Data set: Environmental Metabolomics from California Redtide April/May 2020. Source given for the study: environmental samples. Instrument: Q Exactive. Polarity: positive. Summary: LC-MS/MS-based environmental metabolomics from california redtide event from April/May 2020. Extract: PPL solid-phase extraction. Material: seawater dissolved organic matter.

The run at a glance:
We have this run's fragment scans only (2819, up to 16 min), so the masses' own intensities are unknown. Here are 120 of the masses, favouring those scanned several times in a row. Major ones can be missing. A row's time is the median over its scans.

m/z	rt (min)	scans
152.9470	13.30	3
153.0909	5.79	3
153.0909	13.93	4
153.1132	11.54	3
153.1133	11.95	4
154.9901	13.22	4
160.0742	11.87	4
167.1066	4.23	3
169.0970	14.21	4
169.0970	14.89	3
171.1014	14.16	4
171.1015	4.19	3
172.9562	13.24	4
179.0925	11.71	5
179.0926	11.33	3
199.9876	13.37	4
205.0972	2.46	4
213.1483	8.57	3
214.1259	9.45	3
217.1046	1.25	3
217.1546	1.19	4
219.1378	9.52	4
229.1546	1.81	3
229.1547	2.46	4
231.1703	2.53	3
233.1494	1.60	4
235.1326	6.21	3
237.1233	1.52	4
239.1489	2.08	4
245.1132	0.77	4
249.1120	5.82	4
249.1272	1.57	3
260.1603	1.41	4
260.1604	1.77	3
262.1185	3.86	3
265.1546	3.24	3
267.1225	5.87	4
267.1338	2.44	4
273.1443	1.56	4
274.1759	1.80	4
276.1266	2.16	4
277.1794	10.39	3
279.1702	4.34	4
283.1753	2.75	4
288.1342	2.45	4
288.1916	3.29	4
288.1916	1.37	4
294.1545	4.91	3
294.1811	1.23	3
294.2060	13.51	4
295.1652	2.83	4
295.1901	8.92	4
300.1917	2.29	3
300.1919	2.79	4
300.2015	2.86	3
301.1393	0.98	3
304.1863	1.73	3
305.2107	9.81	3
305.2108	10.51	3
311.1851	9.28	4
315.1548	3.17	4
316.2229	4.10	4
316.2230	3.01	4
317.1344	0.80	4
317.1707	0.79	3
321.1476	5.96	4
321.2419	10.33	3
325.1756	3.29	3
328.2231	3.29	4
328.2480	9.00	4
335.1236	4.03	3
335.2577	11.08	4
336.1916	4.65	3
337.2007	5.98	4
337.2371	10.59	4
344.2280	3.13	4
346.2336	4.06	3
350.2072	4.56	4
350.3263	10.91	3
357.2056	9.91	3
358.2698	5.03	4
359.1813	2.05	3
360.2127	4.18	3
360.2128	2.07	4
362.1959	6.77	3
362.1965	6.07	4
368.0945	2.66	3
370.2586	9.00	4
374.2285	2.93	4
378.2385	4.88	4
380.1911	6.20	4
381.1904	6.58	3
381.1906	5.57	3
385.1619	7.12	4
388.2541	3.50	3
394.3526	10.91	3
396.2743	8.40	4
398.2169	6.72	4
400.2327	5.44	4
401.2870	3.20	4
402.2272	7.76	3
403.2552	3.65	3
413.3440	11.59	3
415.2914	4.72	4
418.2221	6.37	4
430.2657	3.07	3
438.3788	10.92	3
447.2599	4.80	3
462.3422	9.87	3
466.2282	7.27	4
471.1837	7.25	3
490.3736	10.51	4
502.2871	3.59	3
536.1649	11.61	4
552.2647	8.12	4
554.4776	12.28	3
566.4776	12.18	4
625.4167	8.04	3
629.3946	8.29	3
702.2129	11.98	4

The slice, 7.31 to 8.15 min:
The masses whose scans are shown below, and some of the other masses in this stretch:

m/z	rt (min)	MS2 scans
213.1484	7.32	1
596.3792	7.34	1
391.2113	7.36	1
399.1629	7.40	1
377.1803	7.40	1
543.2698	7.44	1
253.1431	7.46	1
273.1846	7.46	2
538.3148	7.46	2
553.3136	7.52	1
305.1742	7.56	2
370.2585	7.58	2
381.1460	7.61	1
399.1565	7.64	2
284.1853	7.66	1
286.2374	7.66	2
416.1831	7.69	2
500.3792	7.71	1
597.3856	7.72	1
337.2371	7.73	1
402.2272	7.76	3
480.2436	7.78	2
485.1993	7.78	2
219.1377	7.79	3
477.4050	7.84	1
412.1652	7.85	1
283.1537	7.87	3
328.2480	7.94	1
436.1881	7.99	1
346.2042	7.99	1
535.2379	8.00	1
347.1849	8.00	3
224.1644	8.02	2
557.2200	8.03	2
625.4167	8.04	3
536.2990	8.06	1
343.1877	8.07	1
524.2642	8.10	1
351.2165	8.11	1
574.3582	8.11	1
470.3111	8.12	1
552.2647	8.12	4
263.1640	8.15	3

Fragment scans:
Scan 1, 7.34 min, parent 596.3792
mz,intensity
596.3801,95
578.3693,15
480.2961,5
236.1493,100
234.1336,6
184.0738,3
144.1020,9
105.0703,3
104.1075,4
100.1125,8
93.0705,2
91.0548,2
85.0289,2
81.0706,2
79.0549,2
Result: The ion is best explained as C32H54NO9+.
Assigned peaks: 596.3801: precursor; 578.3693: C32H52NO8+; 480.2961: C26H42NO7+; 236.1493: C10H22NO5+; 234.1336: C10H20NO5+; 144.1020: C7H14NO2+; 104.1075: C5H14NO+; 100.1125: C6H14N+

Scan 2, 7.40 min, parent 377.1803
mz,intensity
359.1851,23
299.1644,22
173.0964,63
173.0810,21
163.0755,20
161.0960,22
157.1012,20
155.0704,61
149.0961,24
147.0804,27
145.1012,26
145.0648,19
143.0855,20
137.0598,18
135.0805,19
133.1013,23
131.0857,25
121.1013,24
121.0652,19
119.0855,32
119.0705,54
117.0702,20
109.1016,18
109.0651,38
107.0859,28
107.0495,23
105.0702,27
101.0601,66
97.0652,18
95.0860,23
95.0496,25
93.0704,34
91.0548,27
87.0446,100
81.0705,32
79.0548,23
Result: C17H29O9+; most likely C17H28O9 as [M+H]+. No structure assigned. Confidence 0.86.
Assigned peaks: 173.0964: C12H13O+; 173.0810: C8H13O4+; 163.0755: C10H11O2+; 161.0960: C11H13O+; 157.1012: C12H13+; 155.0704: C8H11O3+; 149.0961: C10H13O+; 147.0804: C10H11O+; 145.0648: C10H9O+; 143.0855: C11H11+; 137.0598: C8H9O2+; 135.0805: C9H11O+; 121.0652: C8H9O+; 119.0855: C9H11+; 119.0705: C5H11O3+; 117.0702: C9H9+; 109.1016: C8H13+; 109.0651: C7H9O+; 107.0859: C8H11+; 107.0495: C7H7O+; 105.0702: C8H9+; 101.0601: C5H9O2+; 97.0652: C6H9O+; 95.0860: C7H11+; 95.0496: C6H7O+; 93.0704: C7H9+; 91.0548: C7H7+; 87.0446: C4H7O2+; 81.0705: C6H9+; 79.0548: C6H7+
Possible structures for C17H28O9 [M+H]+ (probability): COC(=O)CC(C)OC(=O)CC(C)OC(=O)CC(C)OC(=O)CC(C)O (in silico): 0.06; COC(C)CC(=O)OC(C)CC(=O)OC(C)CC(=O)OC(C)CC(=O)O (in silico): 0.04; none of these: 0.90

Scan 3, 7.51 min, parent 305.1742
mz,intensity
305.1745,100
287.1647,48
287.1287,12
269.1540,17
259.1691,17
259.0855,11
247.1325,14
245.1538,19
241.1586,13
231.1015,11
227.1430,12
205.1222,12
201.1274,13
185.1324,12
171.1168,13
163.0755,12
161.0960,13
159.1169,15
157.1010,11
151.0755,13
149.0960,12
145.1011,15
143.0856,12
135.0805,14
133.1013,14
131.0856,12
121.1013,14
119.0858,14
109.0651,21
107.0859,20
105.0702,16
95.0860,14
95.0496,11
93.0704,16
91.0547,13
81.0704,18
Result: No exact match. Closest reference: parthenolide, C=C1C(=O)OC2C1CCC(C)=CCCC1(C)OC21 ([M+H]+ 249.1485), shifted by +56.0262 (+C3H4O). Ion C18H25O4+, neutral C18H24O4. The link is tentative.
Assigned peaks: 305.1745: precursor; 287.1647: C18H23O3+; 269.1540: C18H21O2+; 259.1691: C17H23O2+; 247.1325: C15H19O3+; 245.1538: C16H21O2+; 241.1586: C17H21O+; 231.1015: C14H15O3+; 227.1430: C16H19O+; 201.1274: C14H17O+; 185.1324: C14H17+; 171.1168: C13H15+; 161.0960: C11H13O+; 159.1169: C12H15+; 157.1010: C12H13+; 151.0755: C9H11O2+; 149.0960: C10H13O+; 143.0856: C11H11+; 135.0805: C9H11O+; 119.0858: C9H11+; 109.0651: C7H9O+; 107.0859: C8H11+; 105.0702: C8H9+; 95.0860: C7H11+; 93.0704: C7H9+; 91.0547: C7H7+; 81.0704: C6H9+

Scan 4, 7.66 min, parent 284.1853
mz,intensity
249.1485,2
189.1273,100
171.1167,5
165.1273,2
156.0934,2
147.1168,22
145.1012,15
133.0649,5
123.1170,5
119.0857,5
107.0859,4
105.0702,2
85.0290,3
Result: Composition C15H26NO4+; not identified further. Confidence 1.00.
Assigned peaks: 189.1273: C13H17O+; 171.1167: C13H15+; 147.1168: C11H15+; 133.0649: C9H9O+; 123.1170: C9H15+; 119.0857: C9H11+; 107.0859: C8H11+

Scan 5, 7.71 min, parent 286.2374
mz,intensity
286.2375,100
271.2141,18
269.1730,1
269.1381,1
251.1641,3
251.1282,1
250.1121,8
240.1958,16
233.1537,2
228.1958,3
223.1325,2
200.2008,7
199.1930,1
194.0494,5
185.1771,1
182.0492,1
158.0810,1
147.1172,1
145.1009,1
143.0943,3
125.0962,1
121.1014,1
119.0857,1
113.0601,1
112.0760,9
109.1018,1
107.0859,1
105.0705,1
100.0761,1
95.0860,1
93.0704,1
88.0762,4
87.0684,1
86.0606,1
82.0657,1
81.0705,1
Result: Best ion formula, uncertain: C16H32NO3+. Confidence 0.75.
Assigned peaks: 286.2375: precursor; 240.1958: C14H26NO2+; 228.1958: C13H26NO2+; 200.2008: C12H26NO+; 158.0810: C7H12NO3+; 147.1172: C11H15+; 125.0962: C8H13O+; 119.0857: C9H11+; 113.0601: C6H9O2+; 112.0760: C6H10NO+; 109.1018: C8H13+; 107.0859: C8H11+; 105.0705: C8H9+; 100.0761: C5H10NO+; 95.0860: C7H11+; 93.0704: C7H9+; 88.0762: C4H10NO+; 86.0606: C4H8NO+; 82.0657: C5H8N+; 81.0705: C6H9+

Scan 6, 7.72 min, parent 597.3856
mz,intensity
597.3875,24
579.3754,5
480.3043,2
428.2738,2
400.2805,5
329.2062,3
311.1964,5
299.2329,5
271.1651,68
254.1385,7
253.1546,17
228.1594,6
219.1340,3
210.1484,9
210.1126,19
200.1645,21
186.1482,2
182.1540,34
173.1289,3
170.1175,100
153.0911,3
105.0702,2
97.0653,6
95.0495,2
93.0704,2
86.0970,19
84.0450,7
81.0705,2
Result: Best ion formula, uncertain: C30H53N4O8+. Confidence 0.65.
Assigned peaks: 597.3875: precursor; 579.3754: C30H51N4O7+; 400.2805: C20H38N3O5+; 311.1964: C16H27N2O4+; 299.2329: C16H31N2O3+; 271.1651: C13H23N2O4+; 254.1385: C13H20NO4+; 253.1546: C13H21N2O3+; 228.1594: C12H22NO3+; 210.1484: C12H20NO2+; 210.1126: C11H16NO3+; 200.1645: C11H22NO2+; 182.1540: C11H20NO+; 170.1175: C9H16NO2+; 97.0653: C6H9O+; 86.0970: C5H12N+; 84.0450: C4H6NO+

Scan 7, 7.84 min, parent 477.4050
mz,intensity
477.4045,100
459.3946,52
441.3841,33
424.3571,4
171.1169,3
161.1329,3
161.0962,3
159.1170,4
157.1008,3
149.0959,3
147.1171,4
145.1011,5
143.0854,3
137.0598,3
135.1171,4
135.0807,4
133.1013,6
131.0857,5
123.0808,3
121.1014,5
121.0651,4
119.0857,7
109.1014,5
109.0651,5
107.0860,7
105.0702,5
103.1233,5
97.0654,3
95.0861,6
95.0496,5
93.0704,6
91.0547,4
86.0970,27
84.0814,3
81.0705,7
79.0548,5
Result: C29H53N2O3+; most likely C29H52N2O3 as [M+H]+. No structure assigned. Confidence 0.92.
Assigned peaks: 477.4045: precursor; 459.3946: C29H51N2O2+; 441.3841: C29H49N2O+; 424.3571: C29H46NO+; 171.1169: C13H15+; 161.1329: C12H17+; 161.0962: C11H13O+; 159.1170: C12H15+; 157.1008: C12H13+; 149.0959: C10H13O+; 147.1171: C11H15+; 143.0854: C11H11+; 137.0598: C8H9O2+; 135.1171: C10H15+; 135.0807: C9H11O+; 123.0808: C8H11O+; 121.0651: C8H9O+; 119.0857: C9H11+; 109.1014: C8H13+; 109.0651: C7H9O+; 107.0860: C8H11+; 105.0702: C8H9+; 103.1233: C5H15N2+; 97.0654: C6H9O+; 95.0861: C7H11+; 95.0496: C6H7O+; 93.0704: C7H9+; 91.0547: C7H7+; 86.0970: C5H12N+; 84.0814: C5H10N+; 81.0705: C6H9+; 79.0548: C6H7+
Possible structures for C29H52N2O3 [M+H]+ (probability): CC(CCC(=O)NCCCCCN)C1CCC2C3CC(O)C4CC(O)CCC4(C)C3CCC12C (in silico): 0.19; none of these: 0.81

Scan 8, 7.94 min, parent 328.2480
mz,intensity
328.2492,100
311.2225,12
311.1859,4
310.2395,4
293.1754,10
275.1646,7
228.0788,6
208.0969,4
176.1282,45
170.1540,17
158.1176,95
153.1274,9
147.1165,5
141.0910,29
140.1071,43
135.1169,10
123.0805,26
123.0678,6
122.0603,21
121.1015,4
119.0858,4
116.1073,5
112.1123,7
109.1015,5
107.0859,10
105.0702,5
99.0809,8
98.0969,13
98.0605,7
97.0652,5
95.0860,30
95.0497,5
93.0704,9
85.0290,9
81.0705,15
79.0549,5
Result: Composition C18H34NO4+; not identified further. Confidence 1.00.
Assigned peaks: 328.2492: precursor; 311.2225: C18H31O4+; 176.1282: C8H18NO3+; 170.1540: C10H20NO+; 158.1176: C8H16NO2+; 153.1274: C10H17O+; 147.1165: C11H15+; 141.0910: C8H13O2+; 140.1071: C8H14NO+; 135.1169: C10H15+; 123.0805: C8H11O+; 122.0603: C7H8NO+; 119.0858: C9H11+; 116.1073: C6H14NO+; 112.1123: C7H14N+; 109.1015: C8H13+; 107.0859: C8H11+; 105.0702: C8H9+; 99.0809: C6H11O+; 98.0969: C6H12N+; 98.0605: C5H8NO+; 97.0652: C6H9O+; 95.0860: C7H11+; 95.0497: C6H7O+; 93.0704: C7H9+; 85.0290: C4H5O2+; 81.0705: C6H9+; 79.0549: C6H7+

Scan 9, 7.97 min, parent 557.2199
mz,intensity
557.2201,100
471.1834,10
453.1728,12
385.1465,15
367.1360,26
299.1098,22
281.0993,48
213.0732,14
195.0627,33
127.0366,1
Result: [M+Na]+ of C24H38O13, probably CC(O)CC(=O)OC(C)CC(=O)OC(C)CC(=O)OC(C)CC(=O)OC(C)CC(=O)OC(C)CC(=O)O. Confidence 0.79.
Assigned peaks: 557.2201: precursor; 471.1834: C20H32NaO11+; 453.1728: C20H30NaO10+; 385.1465: C16H26NaO9+; 367.1360: C16H24NaO8+; 299.1098: C12H20NaO7+; 281.0993: C12H18NaO6+; 213.0732: C8H14NaO5+; 195.0627: C8H12NaO4+
Possible structures for C24H38O13 [M+Na]+ (probability): CC(O)CC(=O)OC(C)CC(=O)OC(C)CC(=O)OC(C)CC(=O)OC(C)CC(=O)OC(C)CC(=O)O: 0.79; none of these: 0.21

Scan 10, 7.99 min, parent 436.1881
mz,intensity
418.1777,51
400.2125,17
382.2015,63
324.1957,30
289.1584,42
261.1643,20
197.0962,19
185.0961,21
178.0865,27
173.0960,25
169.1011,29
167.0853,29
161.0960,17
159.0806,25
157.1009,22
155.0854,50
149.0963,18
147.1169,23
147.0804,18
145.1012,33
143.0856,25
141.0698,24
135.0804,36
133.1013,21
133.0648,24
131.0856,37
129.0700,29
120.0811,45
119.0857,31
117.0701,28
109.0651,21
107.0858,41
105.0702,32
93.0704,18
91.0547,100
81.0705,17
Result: Precursor loses H2O to 418.1777, HCl to 400.2125. By mass alone: 169.1011 C13H13+, 157.1009 C12H13+, 155.0854 C12H11+, 149.0963 C10H13O+, 147.1169 C11H15+, 143.0856 C11H11+, 141.0698 C11H9+, 135.0804 C9H11O+, 129.0700 C10H9+, 120.0811 C8H10N+, 119.0857 C9H11+, 117.0701 C9H9+, 109.0651 C7H9O+, 107.0858 C8H11+, 105.0702 C8H9+, 93.0704 C7H9+, 91.0547 C7H7+. Often a marker: 120.0811 (phenylalanine immonium), 91.0547 (benzyl or tropylium); isomers are possible. Formula: undetermined. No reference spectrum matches.

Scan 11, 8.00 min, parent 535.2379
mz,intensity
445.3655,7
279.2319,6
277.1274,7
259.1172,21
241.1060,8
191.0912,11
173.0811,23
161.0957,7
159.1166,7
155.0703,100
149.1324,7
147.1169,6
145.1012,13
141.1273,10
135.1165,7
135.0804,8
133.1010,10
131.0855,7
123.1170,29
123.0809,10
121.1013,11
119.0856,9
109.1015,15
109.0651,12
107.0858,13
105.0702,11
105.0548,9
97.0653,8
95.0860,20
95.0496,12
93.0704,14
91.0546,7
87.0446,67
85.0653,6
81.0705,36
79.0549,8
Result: Comes out with scan 9, and the two masses fit one molecule, C24H38O13, as [M+Na]+ there and [M+H]+ here. [M+H]+ of C24H38O13, probably CC(O)CC(=O)OC(C)CC(=O)OC(C)CC(=O)OC(C)CC(=O)OC(C)CC(=O)OC(C)CC(=O)O. Confidence 0.71.
Assigned peaks: 279.2319: C18H31O2+; 277.1274: C12H21O7+; 259.1172: C12H19O6+; 191.0912: C8H15O5+; 173.0811: C8H13O4+; 161.0957: C11H13O+; 159.1166: C12H15+; 155.0703: C8H11O3+; 149.1324: C11H17+; 147.1169: C11H15+; 141.1273: C9H17O+; 135.1165: C10H15+; 135.0804: C9H11O+; 123.1170: C9H15+; 123.0809: C8H11O+; 119.0856: C9H11+; 109.1015: C8H13+; 109.0651: C7H9O+; 107.0858: C8H11+; 105.0702: C8H9+; 105.0548: C4H9O3+; 97.0653: C6H9O+; 95.0860: C7H11+; 95.0496: C6H7O+; 93.0704: C7H9+; 91.0546: C7H7+; 87.0446: C4H7O2+; 85.0653: C5H9O+; 81.0705: C6H9+; 79.0549: C6H7+
Possible structures for C24H38O13 [M+H]+ (probability): CC(O)CC(=O)OC(C)CC(=O)OC(C)CC(=O)OC(C)CC(=O)OC(C)CC(=O)OC(C)CC(=O)O: 0.71; none of these: 0.29

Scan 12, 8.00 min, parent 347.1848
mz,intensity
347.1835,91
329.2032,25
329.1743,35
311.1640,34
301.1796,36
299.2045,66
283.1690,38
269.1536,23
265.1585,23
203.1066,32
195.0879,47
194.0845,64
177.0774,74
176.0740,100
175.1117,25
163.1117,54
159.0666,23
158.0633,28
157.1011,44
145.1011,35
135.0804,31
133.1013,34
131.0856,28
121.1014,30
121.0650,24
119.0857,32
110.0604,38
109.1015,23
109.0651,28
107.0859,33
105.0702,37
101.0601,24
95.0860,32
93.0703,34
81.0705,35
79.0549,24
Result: Best ion formula, uncertain: C20H27O5+. Confidence 0.88.
Assigned peaks: 347.1835: precursor; 329.1743: C20H25O4+; 311.1640: C20H23O3+; 301.1796: C19H25O3+; 283.1690: C19H23O2+; 269.1536: C18H21O2+; 265.1585: C19H21O+; 203.1066: C13H15O2+; 175.1117: C12H15O+; 163.1117: C11H15O+; 157.1011: C12H13+; 135.0804: C9H11O+; 121.0650: C8H9O+; 119.0857: C9H11+; 109.1015: C8H13+; 109.0651: C7H9O+; 107.0859: C8H11+; 105.0702: C8H9+; 101.0601: C5H9O2+; 95.0860: C7H11+; 93.0703: C7H9+; 81.0705: C6H9+; 79.0549: C6H7+

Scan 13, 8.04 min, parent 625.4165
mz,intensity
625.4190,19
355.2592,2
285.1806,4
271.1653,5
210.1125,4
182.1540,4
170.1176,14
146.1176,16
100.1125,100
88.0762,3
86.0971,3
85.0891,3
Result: Best ion formula, uncertain: C32H57N4O8+. Confidence 0.72.
Assigned peaks: 625.4190: precursor; 271.1653: C13H23N2O4+; 182.1540: C11H20NO+; 170.1176: C9H16NO2+; 146.1176: C7H16NO2+; 100.1125: C6H14N+

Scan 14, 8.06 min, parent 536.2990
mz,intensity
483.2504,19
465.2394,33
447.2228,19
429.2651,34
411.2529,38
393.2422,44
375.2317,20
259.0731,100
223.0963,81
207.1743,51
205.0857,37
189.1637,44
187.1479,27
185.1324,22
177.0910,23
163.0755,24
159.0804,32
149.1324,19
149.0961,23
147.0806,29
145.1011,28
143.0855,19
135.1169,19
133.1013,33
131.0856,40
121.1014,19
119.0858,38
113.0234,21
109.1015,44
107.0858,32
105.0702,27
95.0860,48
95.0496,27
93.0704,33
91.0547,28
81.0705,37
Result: By mass alone: 149.1324 C11H17+, 149.0961 C10H13O+, 143.0855 C11H11+, 135.1169 C10H15+, 119.0858 C9H11+, 113.0234 C5H5O3+, 109.1015 C8H13+, 107.0858 C8H11+, 105.0702 C8H9+, 95.0860 C7H11+, 95.0496 C6H7O+, 93.0704 C7H9+, 91.0547 C7H7+. Often a marker: 91.0547 (benzyl or tropylium); isomers are possible. Formula candidates: C25H47NO9P+ 0.16. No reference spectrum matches.

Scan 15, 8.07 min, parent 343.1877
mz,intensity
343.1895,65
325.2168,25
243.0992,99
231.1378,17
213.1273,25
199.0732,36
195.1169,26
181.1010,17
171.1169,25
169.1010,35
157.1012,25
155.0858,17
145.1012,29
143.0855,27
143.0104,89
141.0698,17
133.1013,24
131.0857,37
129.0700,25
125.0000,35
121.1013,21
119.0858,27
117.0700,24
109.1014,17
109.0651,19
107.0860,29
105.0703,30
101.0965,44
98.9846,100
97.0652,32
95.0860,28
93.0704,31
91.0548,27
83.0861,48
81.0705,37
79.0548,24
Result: Best ion formula, uncertain: C14H32O7P+. This scan alone may not settle the call. Confidence 0.71.
Assigned peaks: 343.1895: precursor; 243.0992: C8H20O6P+; 199.0732: C6H16O5P+; 181.1010: C14H13+; 171.1169: C13H15+; 169.1010: C13H13+; 157.1012: C12H13+; 155.0858: C12H11+; 143.0855: C11H11+; 143.0104: C2H8O5P+; 141.0698: C11H9+; 129.0700: C10H9+; 125.0000: C2H6O4P+; 119.0858: C9H11+; 117.0700: C9H9+; 109.1014: C8H13+; 109.0651: C7H9O+; 107.0860: C8H11+; 105.0703: C8H9+; 101.0965: C6H13O+; 98.9846: H4O4P+; 97.0652: C6H9O+; 95.0860: C7H11+; 93.0704: C7H9+; 91.0548: C7H7+; 83.0861: C6H11+; 81.0705: C6H9+; 79.0548: C6H7+
Possible structures for C14H31O7P [M+H]+ (probability): bis(2-butoxyethyl) 2-hydroxyethyl phosphate, CCCCOCCOP(=O)(OCCO)OCCOCCCC: 0.28; none of these: 0.72

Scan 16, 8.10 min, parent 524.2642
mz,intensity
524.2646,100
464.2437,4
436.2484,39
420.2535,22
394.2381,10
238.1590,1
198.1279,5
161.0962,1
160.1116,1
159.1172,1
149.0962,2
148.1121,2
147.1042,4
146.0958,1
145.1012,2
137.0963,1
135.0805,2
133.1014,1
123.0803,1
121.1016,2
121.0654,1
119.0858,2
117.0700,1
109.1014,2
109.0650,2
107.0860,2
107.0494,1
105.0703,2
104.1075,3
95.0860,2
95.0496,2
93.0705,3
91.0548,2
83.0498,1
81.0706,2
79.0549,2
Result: Precursor loses C2H4O2 to 464.2437. Formula candidates: C30H38NO7+ 0.84. If C30H38NO7+: assigned ions: 464.2437 C28H34NO5+, 436.2484 C27H34NO4+, 420.2535 C27H34NO3+, 394.2381 C25H32NO3+, 198.1279 C14H16N+, 149.0962 C10H13O+, 148.1121 C10H14N+, 135.0805 C9H11O+, 119.0858 C9H11+, 109.0650 C7H9O+, 107.0860 C8H11+, 105.0703 C8H9+, 104.1075 C5H14NO+, 95.0496 C6H7O+, 93.0705 C7H9+, 91.0548 C7H7+, 81.0706 C6H9+, 79.0549 C6H7+. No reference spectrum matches.

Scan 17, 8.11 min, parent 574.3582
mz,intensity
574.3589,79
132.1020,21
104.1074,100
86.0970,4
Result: C29H52NO10+ fits the precursor's mass; [M+H]+ of C29H51NO10. Structure not assigned.
Assigned peaks: 574.3589: precursor; 132.1020: C6H14NO2+; 104.1074: C5H14NO+; 86.0970: C5H12N+

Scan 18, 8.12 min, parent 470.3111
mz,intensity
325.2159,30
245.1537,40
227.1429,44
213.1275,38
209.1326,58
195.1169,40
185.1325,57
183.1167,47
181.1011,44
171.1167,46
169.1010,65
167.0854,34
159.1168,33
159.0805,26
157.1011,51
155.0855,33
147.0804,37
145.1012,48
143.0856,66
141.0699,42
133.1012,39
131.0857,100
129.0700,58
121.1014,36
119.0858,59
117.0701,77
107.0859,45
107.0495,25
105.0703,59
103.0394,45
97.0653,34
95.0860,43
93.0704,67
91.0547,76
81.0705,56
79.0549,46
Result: A weak lead: MG 22:5;O3, C25H40O7, [M+NH4]+. Confidence 0.56.
Assigned peaks: 325.2159: C22H29O2+; 245.1537: C16H21O2+; 227.1429: C16H19O+; 213.1275: C15H17O+; 209.1326: C16H17+; 195.1169: C15H15+; 185.1325: C14H17+; 183.1167: C14H15+; 181.1011: C14H13+; 171.1167: C13H15+; 169.1010: C13H13+; 167.0854: C13H11+; 159.1168: C12H15+; 159.0805: C11H11O+; 157.1011: C12H13+; 155.0855: C12H11+; 147.0804: C10H11O+; 143.0856: C11H11+; 141.0699: C11H9+; 129.0700: C10H9+; 119.0858: C9H11+; 117.0701: C9H9+; 107.0859: C8H11+; 107.0495: C7H7O+; 105.0703: C8H9+; 103.0394: C4H7O3+; 97.0653: C6H9O+; 95.0860: C7H11+; 93.0704: C7H9+; 91.0547: C7H7+; 81.0705: C6H9+; 79.0549: C6H7+

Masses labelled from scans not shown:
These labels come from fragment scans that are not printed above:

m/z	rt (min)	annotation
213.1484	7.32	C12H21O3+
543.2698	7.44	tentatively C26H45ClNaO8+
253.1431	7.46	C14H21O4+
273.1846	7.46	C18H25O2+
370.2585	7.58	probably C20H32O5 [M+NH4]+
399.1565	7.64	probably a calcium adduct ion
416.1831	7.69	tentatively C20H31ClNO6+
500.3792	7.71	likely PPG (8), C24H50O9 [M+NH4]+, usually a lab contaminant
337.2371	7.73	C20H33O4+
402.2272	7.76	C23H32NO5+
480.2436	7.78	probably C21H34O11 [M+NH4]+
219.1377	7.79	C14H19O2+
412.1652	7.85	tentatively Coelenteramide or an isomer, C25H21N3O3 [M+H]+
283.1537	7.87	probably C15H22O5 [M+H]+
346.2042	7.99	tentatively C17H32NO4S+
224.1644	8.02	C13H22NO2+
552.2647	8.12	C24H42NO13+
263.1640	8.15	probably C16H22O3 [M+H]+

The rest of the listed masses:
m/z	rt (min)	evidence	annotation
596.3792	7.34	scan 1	C32H54NO9+
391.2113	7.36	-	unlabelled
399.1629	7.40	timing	probably [M+Na]+ of the molecule that gives 377.1803 (C17H28O9)
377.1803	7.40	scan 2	probably C17H28O9 [M+H]+
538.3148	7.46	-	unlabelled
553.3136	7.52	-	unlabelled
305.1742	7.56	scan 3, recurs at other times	probably C18H24O4 [M+H]+ (perhaps background, or a peak's tail)
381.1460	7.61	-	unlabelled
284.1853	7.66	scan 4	C15H26NO4+
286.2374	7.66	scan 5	tentatively C16H32NO3+
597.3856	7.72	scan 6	tentatively C30H53N4O8+
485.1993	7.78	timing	probably [M+Na]+ of the molecule that gives 480.2436 (C21H34O11)
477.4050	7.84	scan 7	probably C29H52N2O3 [M+H]+
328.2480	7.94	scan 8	C18H34NO4+
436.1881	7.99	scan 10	unlabelled
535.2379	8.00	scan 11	likely CC(O)CC(=O)OC(C)CC(=O)OC(C)CC(=O)OC(C)CC(=O)OC(C)CC(=O)OC(C)CC(=O)O, C24H38O13 [M+H]+, usually a lab contaminant
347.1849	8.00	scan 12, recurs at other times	tentatively C20H27O5+ (perhaps background, or a peak's tail)
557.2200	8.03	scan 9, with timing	probably [M+Na]+ of the molecule that gives 535.2379 (C24H38O13), usually a lab contaminant
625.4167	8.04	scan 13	tentatively C32H57N4O8+
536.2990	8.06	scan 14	unlabelled
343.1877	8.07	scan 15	tentatively C14H32O7P+
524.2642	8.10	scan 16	unlabelled
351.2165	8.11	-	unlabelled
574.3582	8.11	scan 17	probably C29H51NO10 [M+H]+
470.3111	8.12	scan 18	tentatively MG 22:5;O3, C25H40O7 [M+NH4]+

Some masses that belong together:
- At 7.40 min, 2 masses probably come from one molecule, C17H28O9: 377.1803 [M+H]+ and 399.1629 [M+Na]+.
- At 7.78 min, 2 masses probably come from one molecule, C21H34O11: 480.2436 [M+NH4]+ and 485.1993 [M+Na]+.
- At 8.00 min, 2 masses probably come from one molecule, likely CC(O)CC(=O)OC(C)CC(=O)OC(C)CC(=O)OC(C)CC(=O)OC(C)CC(=O)OC(C)CC(=O)O (C24H38O13), usually a lab contaminant: 535.2379 [M+H]+ and 557.2200 [M+Na]+.